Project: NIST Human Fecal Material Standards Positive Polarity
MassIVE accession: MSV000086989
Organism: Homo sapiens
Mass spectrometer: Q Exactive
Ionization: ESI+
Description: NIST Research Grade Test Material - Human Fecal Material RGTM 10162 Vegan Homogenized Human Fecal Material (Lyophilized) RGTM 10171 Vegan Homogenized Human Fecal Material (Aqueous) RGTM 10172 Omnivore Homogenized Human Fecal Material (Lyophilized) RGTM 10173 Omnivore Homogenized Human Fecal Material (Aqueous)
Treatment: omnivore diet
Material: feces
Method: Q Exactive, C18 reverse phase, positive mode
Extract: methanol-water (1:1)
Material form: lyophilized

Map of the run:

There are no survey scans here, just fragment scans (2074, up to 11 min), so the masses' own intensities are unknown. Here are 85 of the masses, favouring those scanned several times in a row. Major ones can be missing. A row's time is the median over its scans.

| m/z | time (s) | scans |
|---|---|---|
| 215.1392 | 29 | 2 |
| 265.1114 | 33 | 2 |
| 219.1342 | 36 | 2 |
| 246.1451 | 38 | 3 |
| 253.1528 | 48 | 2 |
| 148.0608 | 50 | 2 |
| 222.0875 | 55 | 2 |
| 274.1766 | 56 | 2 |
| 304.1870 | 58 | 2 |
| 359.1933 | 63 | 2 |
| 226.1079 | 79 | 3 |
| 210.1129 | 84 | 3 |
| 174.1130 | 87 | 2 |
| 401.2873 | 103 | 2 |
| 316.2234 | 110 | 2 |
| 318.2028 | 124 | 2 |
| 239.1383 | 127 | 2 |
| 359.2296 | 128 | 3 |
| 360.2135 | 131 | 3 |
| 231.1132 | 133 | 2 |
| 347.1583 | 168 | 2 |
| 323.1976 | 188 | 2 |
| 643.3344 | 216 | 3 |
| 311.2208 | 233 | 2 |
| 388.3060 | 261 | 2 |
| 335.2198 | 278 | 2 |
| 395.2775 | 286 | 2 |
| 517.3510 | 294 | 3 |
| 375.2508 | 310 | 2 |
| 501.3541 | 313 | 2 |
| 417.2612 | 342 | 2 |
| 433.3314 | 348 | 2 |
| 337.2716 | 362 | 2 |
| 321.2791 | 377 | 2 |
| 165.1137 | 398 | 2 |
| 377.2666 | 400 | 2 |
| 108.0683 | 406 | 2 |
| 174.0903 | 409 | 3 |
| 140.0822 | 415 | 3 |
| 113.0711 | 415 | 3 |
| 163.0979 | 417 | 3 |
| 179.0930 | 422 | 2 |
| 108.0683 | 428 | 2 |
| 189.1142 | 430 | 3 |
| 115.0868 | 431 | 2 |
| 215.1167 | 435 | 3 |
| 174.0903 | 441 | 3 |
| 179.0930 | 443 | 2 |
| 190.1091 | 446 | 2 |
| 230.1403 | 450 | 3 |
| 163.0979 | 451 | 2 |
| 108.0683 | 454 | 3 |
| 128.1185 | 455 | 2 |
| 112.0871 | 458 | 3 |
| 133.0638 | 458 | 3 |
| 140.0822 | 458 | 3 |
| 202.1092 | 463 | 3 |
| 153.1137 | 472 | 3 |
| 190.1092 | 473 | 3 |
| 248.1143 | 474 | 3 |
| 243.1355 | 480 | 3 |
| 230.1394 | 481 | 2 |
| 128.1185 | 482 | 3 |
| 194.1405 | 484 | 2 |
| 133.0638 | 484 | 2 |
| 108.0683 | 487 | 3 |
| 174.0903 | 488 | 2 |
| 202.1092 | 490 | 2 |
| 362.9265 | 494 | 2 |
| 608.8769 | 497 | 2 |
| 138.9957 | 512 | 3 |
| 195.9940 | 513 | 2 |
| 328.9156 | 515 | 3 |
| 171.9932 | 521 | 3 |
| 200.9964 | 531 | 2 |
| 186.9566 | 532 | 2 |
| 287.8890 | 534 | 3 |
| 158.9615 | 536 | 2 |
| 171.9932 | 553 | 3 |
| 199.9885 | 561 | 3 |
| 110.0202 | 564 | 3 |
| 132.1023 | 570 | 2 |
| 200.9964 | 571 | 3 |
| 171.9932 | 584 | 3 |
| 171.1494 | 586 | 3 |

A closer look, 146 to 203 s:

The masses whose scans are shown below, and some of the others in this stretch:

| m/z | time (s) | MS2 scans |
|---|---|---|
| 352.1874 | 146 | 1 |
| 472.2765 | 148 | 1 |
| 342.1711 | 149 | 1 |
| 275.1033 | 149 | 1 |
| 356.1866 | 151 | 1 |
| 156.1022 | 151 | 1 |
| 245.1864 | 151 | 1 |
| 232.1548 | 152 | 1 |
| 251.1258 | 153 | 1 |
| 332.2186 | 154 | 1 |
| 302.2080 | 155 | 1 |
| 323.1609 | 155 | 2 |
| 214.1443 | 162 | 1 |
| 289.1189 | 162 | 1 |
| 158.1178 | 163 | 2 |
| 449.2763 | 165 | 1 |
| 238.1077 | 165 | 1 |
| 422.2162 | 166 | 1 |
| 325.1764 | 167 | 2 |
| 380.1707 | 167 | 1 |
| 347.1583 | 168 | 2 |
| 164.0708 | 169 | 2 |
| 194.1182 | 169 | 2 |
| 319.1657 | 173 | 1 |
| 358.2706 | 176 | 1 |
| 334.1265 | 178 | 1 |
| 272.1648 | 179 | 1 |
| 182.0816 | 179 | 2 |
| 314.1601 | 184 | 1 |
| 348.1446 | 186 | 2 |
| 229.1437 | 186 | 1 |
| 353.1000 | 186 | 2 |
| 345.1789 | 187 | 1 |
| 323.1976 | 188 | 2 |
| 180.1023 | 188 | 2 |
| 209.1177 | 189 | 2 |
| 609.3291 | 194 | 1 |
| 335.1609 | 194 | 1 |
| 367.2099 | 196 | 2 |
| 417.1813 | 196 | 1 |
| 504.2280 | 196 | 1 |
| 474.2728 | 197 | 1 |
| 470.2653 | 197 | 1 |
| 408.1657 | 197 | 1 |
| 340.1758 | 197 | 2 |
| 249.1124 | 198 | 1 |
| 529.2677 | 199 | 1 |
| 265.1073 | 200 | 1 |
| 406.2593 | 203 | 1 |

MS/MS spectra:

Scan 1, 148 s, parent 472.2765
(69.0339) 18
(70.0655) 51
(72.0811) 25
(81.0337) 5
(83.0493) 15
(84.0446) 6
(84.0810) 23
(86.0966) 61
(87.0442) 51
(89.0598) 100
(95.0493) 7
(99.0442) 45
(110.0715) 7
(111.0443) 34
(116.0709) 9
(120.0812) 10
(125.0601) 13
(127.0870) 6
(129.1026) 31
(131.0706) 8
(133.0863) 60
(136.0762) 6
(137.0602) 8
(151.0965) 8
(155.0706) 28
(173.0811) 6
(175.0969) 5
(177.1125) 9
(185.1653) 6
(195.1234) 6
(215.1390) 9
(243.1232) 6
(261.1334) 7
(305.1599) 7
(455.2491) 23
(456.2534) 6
Composition C20H42NO11+; not identified further.
Assigned peaks:
69.0339 C4H5O+
81.0337 C5H5O+
83.0493 C5H7O+
87.0442 C4H7O2+
89.0598 C4H9O2+
95.0493 C6H7O+
99.0442 C5H7O2+
111.0443 C6H7O2+
125.0601 C7H9O2+
131.0706 C6H11O3+
133.0863 C6H13O3+
137.0602 C8H9O2+
151.0965 C6H15O4+
155.0706 C8H11O3+
173.0811 C8H13O4+
175.0969 C8H15O4+
177.1125 C8H17O4+
195.1234 C8H19O5+
243.1232 C12H19O5+
455.2491 C20H39O11+ (NH3 lost)

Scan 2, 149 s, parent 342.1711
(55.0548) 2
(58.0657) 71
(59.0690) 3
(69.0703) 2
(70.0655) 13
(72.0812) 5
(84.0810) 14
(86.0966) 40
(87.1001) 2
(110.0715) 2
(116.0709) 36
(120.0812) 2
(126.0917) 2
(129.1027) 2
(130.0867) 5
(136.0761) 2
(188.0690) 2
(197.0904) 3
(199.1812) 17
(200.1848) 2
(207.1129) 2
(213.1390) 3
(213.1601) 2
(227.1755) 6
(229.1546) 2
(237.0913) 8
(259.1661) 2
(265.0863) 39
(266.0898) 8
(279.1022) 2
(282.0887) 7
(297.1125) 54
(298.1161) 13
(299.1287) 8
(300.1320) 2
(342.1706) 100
Composition C20H24NO4+; not identified further. Class: Aporphines.
Assigned peaks:
58.0657 C3H8N+
70.0655 C4H8N+
72.0812 C4H10N+
84.0810 C5H10N+
86.0966 C5H12N+
116.0709 C5H10NO2+
130.0867 C6H12NO2+
237.0913 C16H13O2+ (C4H11NO2 lost)
265.0863 C17H13O3+
282.0887 C17H14O4+•
297.1125 C18H17O4+ (C2H7N lost)
299.1287 C18H19O4+ (C2H5N lost)
342.1706 C20H24NO4+ precursor

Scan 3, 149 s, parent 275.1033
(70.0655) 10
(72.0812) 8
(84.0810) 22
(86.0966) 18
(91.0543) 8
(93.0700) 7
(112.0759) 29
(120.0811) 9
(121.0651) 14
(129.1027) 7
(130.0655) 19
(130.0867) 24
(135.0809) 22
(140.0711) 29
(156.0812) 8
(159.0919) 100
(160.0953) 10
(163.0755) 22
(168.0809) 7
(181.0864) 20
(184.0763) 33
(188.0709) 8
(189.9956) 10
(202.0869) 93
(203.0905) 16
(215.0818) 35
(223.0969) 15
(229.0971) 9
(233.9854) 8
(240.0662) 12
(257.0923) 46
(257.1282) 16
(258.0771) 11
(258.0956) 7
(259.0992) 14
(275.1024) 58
Formula C14H14N2O4 ([M+H]+), rings plus double bonds: 9. No structure assigned.
Assigned peaks:
70.0655 C4H8N+
72.0812 C4H10N+
84.0810 C5H10N+ (C9H5NO4 lost)
91.0543 C7H7+ (C7H8N2O4 lost)
93.0700 C7H9+ (C7H6N2O4 lost)
112.0759 C6H10NO+ (C8H5NO3 lost)
120.0811 C8H10N+ (C6H5NO4 lost)
121.0651 C8H9O+ (C6H6N2O3 lost)
130.0655 C9H8N+ (C5H7NO4 lost)
135.0809 C9H11O+ (C5H4N2O3 lost)
140.0711 C7H10NO2+ (C7H5NO2 lost)
156.0812 C11H10N+ (C3H5NO4 lost)
159.0919 C10H11N2+ (C4H4O4 lost)
163.0755 C10H11O2+ (C4H4N2O2 lost)
168.0809 C12H10N+ (C2H5NO4 lost)
181.0864 C10H13O3+ (C4H2N2O lost)
184.0763 C12H10NO+ (C2H5NO3 lost)
188.0709 C11H10NO2+ (C3H5NO2 lost)
202.0869 C12H12NO2+ (C2H3NO2 lost)
215.0818 C12H11N2O2+ (C2H4O2 lost)
229.0971 C13H13N2O2+ (CH2O2 lost)
240.0662 C14H10NO3+ (H2O + NH3 lost)
257.0923 C14H13N2O3+ (H2O lost)
258.0771 C14H12NO4+ (NH3 lost)
275.1024 C14H15N2O4+ precursor

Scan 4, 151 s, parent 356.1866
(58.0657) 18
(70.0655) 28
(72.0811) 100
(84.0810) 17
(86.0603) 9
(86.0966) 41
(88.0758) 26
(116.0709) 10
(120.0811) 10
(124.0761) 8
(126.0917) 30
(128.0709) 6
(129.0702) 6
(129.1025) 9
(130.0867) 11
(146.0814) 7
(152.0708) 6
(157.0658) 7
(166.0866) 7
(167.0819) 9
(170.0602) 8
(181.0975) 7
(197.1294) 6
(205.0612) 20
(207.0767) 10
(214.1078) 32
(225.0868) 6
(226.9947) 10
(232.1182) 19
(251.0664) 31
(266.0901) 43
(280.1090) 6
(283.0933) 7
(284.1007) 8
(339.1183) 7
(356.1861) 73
Best ion formula, uncertain: C21H26NO4+. This spectrum alone may not be enough to confirm it.
Assigned peaks:
58.0657 C3H8N+
70.0655 C4H8N+
72.0811 C4H10N+
84.0810 C5H10N+
86.0603 C4H8NO+
86.0966 C5H12N+
88.0758 C4H10NO+
116.0709 C5H10NO2+
120.0811 C8H10N+
124.0761 C7H10NO+
126.0917 C7H12NO+
128.0709 C6H10NO2+
129.0702 C10H9+
130.0867 C6H12NO2+
146.0814 C6H12NO3+
152.0708 C8H10NO2+
157.0658 C11H9O+ (C10H17NO3 lost)
166.0866 C9H12NO2+ (C12H14O2 lost)
170.0602 C11H8NO+ (C10H18O3 lost)
214.1078 C10H16NO4+ (C11H10 lost)
356.1861 C21H26NO4+ precursor

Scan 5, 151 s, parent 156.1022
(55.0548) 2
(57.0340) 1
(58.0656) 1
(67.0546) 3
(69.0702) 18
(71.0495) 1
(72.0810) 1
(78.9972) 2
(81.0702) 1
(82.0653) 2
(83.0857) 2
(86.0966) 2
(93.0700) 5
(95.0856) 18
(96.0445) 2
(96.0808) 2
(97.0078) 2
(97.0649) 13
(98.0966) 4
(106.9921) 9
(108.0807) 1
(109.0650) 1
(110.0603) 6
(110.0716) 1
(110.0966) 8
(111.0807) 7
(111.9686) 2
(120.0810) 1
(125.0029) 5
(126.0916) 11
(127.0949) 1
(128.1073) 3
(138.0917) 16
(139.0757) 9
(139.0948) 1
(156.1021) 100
Composition C8H14NO2+; not identified further.
Assigned peaks:
55.0548 C4H7+ (C4H7NO2 lost)
57.0340 C3H5O+ (C5H9NO lost)
58.0656 C3H8N+ (C5H6O2 lost)
67.0546 C5H7+ (C3H7NO2 lost)
69.0702 C5H9+ (C3H5NO2 lost)
71.0495 C4H7O+ (C4H7NO lost)
72.0810 C4H10N+ (C4H4O2 lost)
81.0702 C6H9+ (C2H5NO2 lost)
82.0653 C5H8N+ (C3H6O2 lost)
83.0857 C6H11+ (C2H3NO2 lost)
86.0966 C5H12N+ (C3H2O2 lost)
93.0700 C7H9+ (CH5NO2 lost)
95.0856 C7H11+ (CH3NO2 lost)
96.0445 C5H6NO+ (C3H8O lost)
96.0808 C6H10N+ (C2H4O2 lost)
97.0649 C6H9O+ (C2H5NO lost)
98.0966 C6H12N+ (C2H2O2 lost)
108.0807 C7H10N+ (CH4O2 lost)
109.0650 C7H9O+ (CH5NO lost)
110.0603 C6H8NO+ (C2H6O lost)
110.0966 C7H12N+ (CH2O2 lost)
111.0807 C7H11O+ (CH3NO lost)
120.0810 C8H10N+ (2 H2O lost)
126.0916 C7H12NO+ (CH2O lost)
128.1073 C7H14NO+ (CO lost)
138.0917 C8H12NO+ (H2O lost)
139.0757 C8H11O2+ (NH3 lost)
156.1021 C8H14NO2+ precursor

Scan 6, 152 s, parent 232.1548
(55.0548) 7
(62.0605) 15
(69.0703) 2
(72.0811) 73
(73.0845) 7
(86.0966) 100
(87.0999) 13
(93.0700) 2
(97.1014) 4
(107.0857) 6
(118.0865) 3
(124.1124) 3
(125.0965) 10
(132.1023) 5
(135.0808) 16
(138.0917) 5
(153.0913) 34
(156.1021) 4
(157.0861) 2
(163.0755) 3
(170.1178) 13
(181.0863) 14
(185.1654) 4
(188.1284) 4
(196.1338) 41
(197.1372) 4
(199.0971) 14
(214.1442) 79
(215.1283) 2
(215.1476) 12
Composition C11H22NO4+; not identified further.
Assigned peaks:
55.0548 C4H7+ (C7H15NO4 lost)
62.0605 C2H8NO+ (C9H14O3 lost)
72.0811 C4H10N+ (C7H12O4 lost)
86.0966 C5H12N+ (C6H10O4 lost)
107.0857 C8H11+
125.0965 C8H13O+ (C3H9NO3 lost)
132.1023 C6H14NO2+ (C5H8O2 lost)
135.0808 C9H11O+
138.0917 C8H12NO+
153.0913 C9H13O2+
170.1178 C9H16NO2+ (C2H6O2 lost)
188.1284 C9H18NO3+ (C2H4O lost)
196.1338 C11H18NO2+ (2 H2O lost)
214.1442 C11H20NO3+ (H2O lost)

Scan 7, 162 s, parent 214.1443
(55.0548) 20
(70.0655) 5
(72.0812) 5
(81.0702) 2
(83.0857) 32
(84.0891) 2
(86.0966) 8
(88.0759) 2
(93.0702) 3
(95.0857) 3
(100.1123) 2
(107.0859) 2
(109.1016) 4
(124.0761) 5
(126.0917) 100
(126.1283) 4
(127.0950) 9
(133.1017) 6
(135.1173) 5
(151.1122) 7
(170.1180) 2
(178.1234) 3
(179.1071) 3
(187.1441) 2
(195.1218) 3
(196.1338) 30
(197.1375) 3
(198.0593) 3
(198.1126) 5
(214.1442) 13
Composition C11H20NO3+; not identified further.
Assigned peaks:
55.0548 C4H7+ (C7H13NO3 lost)
70.0655 C4H8N+ (C7H12O3 lost)
72.0812 C4H10N+ (C7H10O3 lost)
83.0857 C6H11+ (C5H9NO3 lost)
86.0966 C5H12N+ (C6H8O3 lost)
124.0761 C7H10NO+ (C4H10O2 lost)
126.0917 C7H12NO+ (C4H8O2 lost)
133.1017 C10H13+
135.1173 C10H15+ (CH5NO3 lost)
151.1122 C10H15O+ (CH5NO2 lost)
196.1338 C11H18NO2+ (H2O lost)
198.1126 C10H16NO3+ (CH4 lost)
214.1442 C11H20NO3+ precursor

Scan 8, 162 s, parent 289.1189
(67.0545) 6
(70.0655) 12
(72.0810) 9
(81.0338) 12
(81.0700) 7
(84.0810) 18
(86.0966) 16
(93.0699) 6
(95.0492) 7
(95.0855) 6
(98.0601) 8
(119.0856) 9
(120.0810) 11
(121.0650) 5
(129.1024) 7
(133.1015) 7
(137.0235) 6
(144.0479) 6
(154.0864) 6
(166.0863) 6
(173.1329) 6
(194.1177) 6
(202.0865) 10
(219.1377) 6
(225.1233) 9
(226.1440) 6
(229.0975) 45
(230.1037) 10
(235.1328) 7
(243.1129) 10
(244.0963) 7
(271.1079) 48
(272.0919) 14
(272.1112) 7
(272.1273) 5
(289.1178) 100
Composition C15H17N2O4+; not identified further.
Assigned peaks:
67.0545 C5H7+
70.0655 C4H8N+
72.0810 C4H10N+
81.0338 C5H5O+
81.0700 C6H9+
84.0810 C5H10N+
86.0966 C5H12N+
93.0699 C7H9+ (C8H8N2O4 lost)
95.0492 C6H7O+ (C9H10N2O3 lost)
95.0855 C7H11+ (C8H6N2O4 lost)
98.0601 C5H8NO+ (C10H9NO3 lost)
119.0856 C9H11+ (C6H6N2O4 lost)
120.0810 C8H10N+ (C7H7NO4 lost)
121.0650 C8H9O+ (C7H8N2O3 lost)
133.1015 C10H13+ (C5H4N2O4 lost)
137.0235 C7H5O3+ (C8H12N2O lost)
154.0864 C8H12NO2+ (C7H5NO2 lost)
166.0863 C9H12NO2+ (C6H5NO2 lost)
173.1329 C13H17+ (C2N2O4 lost)
202.0865 C12H12NO2+ (C3H5NO2 lost)
229.0975 C13H13N2O2+ (C2H4O2 lost)
243.1129 C14H15N2O2+ (CH2O2 lost)
271.1079 C15H15N2O3+ (H2O lost)
272.0919 C15H14NO4+ (NH3 lost)
289.1178 C15H17N2O4+ precursor

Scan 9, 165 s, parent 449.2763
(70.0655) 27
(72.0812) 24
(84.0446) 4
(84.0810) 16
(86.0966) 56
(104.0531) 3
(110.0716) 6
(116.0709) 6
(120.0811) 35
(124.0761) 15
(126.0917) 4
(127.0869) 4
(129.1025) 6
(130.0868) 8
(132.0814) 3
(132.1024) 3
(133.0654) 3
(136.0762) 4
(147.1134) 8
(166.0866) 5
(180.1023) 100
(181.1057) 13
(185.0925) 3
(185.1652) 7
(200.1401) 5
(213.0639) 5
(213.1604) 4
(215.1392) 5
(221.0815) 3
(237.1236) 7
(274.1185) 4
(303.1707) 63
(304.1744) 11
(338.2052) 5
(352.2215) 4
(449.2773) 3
Small ions: 147.1134 C6H15N2O2+, 130.0868 C6H12NO2+, 129.1025 C6H13N2O+, 124.0761 C7H10NO+, 120.0811 C8H10N+, 116.0709 C5H10NO2+, 110.0716 C5H8N3+, 86.0966 C5H12N+, 84.0810 C5H10N+, 72.0812 C4H10N+, 70.0655 C4H8N+. Formula candidates: C23H37N4O5+ 0.34.

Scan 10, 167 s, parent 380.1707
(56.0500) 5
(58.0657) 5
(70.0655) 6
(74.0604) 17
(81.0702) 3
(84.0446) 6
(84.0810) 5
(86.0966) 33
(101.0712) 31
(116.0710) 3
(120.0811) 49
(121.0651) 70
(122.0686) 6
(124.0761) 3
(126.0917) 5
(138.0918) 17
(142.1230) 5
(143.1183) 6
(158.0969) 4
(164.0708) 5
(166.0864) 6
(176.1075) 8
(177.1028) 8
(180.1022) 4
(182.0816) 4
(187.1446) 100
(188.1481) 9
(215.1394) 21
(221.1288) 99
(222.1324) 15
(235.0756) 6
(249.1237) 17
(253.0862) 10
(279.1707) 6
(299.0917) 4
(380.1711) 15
Small ions: 143.1183 C7H15N2O+, 142.1230 C8H16NO+, 138.0918 C8H12NO+, 121.0651 C8H9O+, 120.0811 C8H10N+, 101.0712 C4H9N2O+, 86.0966 C5H12N+, 84.0446 C4H6NO+, 74.0604 C3H8NO+, 70.0655 C4H8N+, 56.0500 C3H6N+.

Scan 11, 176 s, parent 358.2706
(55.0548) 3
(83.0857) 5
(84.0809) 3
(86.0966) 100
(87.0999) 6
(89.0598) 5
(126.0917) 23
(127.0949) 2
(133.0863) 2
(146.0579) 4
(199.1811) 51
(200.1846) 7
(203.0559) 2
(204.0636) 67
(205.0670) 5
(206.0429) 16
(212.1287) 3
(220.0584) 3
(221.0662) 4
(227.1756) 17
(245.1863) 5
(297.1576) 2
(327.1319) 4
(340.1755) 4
Tentatively Leu-Leu-Ile, CCC(C)C(NC(=O)C(CC(C)C)NC(=O)C(N)CC(C)C)C(=O)O or a related isomer (C18H35N3O4, [M+H]+).
Assigned peaks:
83.0857 C6H11+
86.0966 C5H12N+
126.0917 C7H12NO+
199.1811 C11H23N2O+ (C7H13NO3 lost)
227.1756 C12H23N2O2+ (C6H13NO2 lost)
245.1863 C12H25N2O3+ (C6H11NO lost)

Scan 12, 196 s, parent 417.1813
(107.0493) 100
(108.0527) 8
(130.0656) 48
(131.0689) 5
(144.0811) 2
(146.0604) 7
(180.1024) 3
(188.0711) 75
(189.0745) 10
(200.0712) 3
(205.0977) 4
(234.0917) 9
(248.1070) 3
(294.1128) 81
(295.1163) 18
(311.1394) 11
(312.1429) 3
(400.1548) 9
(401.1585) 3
C25H25N2O4+; most likely C25H24N2O4 as [M+H]+. No structure assigned.
Assigned peaks:
107.0493 C7H7O+
130.0656 C9H8N+
146.0604 C9H8NO+
188.0711 C11H10NO2+
234.0917 C16H12NO+ (C9H13NO3 lost)
294.1128 C18H16NO3+ (C7H9NO lost)
311.1394 C18H19N2O3+ (C7H6O lost)
400.1548 C25H22NO4+ (NH3 lost)

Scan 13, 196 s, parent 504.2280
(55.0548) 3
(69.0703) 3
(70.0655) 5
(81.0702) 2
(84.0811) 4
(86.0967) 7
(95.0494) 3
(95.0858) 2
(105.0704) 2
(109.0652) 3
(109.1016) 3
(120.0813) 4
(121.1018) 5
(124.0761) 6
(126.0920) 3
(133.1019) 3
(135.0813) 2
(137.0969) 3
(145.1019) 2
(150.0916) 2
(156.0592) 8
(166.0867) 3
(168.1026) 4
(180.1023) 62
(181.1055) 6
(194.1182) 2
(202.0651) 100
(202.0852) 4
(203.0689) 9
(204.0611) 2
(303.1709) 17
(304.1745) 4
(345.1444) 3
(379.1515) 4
Small ions: 124.0761 C7H10NO+, 86.0967 C5H12N+, 70.0655 C4H8N+.

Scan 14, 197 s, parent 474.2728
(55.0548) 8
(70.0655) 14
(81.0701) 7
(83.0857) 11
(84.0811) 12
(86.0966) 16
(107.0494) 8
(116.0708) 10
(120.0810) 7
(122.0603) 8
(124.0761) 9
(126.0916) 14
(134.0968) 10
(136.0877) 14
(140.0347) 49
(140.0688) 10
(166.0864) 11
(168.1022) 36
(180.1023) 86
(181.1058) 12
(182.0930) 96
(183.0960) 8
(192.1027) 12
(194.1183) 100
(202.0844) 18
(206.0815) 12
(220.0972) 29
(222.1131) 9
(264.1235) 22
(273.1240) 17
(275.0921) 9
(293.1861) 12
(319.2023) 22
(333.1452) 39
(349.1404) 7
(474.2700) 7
Small ions: 140.0347 C6H6NO3+, 134.0968 C9H12N+, 126.0916 C7H12NO+, 124.0761 C7H10NO+, 122.0603 C7H8NO+, 120.0810 C8H10N+, 116.0708 C5H10NO2+, 107.0494 C7H7O+, 86.0966 C5H12N+, 84.0811 C5H10N+, 83.0857 C6H11+, 81.0701 C6H9+, 70.0655 C4H8N+, 55.0548 C4H7+.

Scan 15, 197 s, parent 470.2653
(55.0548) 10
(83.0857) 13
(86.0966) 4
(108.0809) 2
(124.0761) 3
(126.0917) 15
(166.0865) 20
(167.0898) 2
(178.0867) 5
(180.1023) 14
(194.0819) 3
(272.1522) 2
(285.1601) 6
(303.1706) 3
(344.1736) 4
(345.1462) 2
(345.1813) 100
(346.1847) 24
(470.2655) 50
Best ion formula, uncertain: C26H36N3O5+. May be an in-source fragment.
Assigned peaks:
55.0548 C4H7+
83.0857 C6H11+
126.0917 C7H12NO+
166.0865 C9H12NO2+
178.0867 C10H12NO2+
180.1023 C10H14NO2+
285.1601 C17H21N2O2+ (C9H15NO3 lost)
345.1813 C19H25N2O4+ (C7H11NO lost)
470.2655 C26H36N3O5+ precursor

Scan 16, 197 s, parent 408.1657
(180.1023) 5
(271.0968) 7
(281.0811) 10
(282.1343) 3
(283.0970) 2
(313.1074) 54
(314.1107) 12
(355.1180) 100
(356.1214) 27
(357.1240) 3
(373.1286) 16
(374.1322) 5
Tentatively COc1cc(CCC(=O)O)cc(-c2cc(CCC(=O)O)cc(OC)c2O)c1O (C20H22O8, [M+NH4]+). Class: Phenylpropanoic acids.
Possible structures for C20H22O8 [M+NH4]+ (probability):
COc1cc(CCC(=O)O)cc(-c2cc(CCC(=O)O)cc(OC)c2O)c1O (0.64)
something else (0.36)
Assigned peaks:
180.1023 C10H14NO2+
271.0968 C16H15O4+ (C4H11NO4 lost)
281.0811 C17H13O4+
313.1074 C18H17O5+
355.1180 C20H19O6+ (2 H2O + NH3 lost)
373.1286 C20H21O7+ (H2O + NH3 lost)

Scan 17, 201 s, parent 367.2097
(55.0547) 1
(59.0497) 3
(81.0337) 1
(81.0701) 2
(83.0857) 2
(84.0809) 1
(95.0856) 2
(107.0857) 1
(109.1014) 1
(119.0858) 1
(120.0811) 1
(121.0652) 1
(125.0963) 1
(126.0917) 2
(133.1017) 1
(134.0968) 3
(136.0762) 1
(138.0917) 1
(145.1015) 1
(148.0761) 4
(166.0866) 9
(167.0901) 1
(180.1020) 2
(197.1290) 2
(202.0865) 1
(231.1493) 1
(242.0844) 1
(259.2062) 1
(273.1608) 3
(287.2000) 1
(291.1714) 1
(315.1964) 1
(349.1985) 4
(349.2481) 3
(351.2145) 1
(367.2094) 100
Neutral losses: H2O to 349.1985. Small ions: 145.1015 C11H13+, 138.0917 C8H12NO+, 136.0762 C8H10NO+, 134.0968 C9H12N+, 133.1017 C10H13+, 126.0917 C7H12NO+, 125.0963 C8H13O+, 121.0652 C8H9O+, 120.0811 C8H10N+, 119.0858 C9H11+, 109.1014 C8H13+, 107.0857 C8H11+, 95.0856 C7H11+, 84.0809 C5H10N+, 83.0857 C6H11+, 81.0701 C6H9+, 81.0337 C5H5O+, 59.0497 C3H7O+, 55.0547 C4H7+.

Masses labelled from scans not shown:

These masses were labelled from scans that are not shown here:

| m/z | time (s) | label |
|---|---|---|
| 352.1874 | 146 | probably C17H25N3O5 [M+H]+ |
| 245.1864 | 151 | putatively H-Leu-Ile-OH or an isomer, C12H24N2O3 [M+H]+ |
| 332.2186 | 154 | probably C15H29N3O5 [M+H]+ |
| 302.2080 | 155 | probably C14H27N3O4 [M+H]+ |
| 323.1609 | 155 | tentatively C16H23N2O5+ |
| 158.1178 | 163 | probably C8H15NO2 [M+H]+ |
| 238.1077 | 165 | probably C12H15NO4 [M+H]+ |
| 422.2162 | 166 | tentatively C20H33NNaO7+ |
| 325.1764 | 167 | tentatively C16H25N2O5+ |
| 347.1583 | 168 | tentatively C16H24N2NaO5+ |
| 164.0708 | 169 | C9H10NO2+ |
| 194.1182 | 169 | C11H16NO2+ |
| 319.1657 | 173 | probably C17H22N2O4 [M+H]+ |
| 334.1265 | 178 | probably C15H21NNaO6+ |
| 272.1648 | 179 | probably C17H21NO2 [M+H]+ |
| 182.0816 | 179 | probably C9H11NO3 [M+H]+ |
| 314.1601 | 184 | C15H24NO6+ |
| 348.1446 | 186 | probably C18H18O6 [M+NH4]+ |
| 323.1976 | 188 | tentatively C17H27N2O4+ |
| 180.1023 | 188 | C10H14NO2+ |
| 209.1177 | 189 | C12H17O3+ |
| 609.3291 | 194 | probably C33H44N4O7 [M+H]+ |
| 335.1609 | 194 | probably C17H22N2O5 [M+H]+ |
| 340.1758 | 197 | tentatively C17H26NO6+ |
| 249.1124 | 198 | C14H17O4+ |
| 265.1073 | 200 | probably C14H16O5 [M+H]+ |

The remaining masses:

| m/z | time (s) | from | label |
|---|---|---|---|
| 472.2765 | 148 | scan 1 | C20H42NO11+ |
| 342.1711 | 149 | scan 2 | C20H24NO4+ |
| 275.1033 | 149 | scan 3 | probably C14H14N2O4 [M+H]+ |
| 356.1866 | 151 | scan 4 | tentatively C21H26NO4+ |
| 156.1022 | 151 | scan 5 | C8H14NO2+ |
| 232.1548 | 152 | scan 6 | C11H22NO4+ |
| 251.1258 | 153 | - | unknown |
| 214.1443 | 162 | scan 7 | C11H20NO3+ |
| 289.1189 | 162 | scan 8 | C15H17N2O4+ |
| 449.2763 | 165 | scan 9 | unknown |
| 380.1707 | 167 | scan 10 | unknown |
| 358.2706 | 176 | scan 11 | tentatively Leu-Leu-Ile or an isomer, C18H35N3O4 [M+H]+ |
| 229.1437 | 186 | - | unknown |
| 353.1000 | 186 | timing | probably [M+Na]+ of the molecule that gives 348.1446 (C18H18O6) |
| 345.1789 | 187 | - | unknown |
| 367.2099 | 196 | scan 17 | unknown |
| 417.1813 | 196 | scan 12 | probably C25H24N2O4 [M+H]+ |
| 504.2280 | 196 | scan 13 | unknown |
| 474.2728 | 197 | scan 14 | unknown |
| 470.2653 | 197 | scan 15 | tentatively C26H36N3O5+ |
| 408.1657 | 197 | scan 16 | tentatively COc1cc(CCC(=O)O)cc(-c2cc(CCC(=O)O)cc(OC)c2O)c1O, C20H22O8 [M+NH4]+ |
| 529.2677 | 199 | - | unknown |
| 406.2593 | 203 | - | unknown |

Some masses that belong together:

- At 186 s, 2 masses probably come from one molecule, C18H18O6: 348.1446 [M+NH4]+ and 353.1000 [M+Na]+.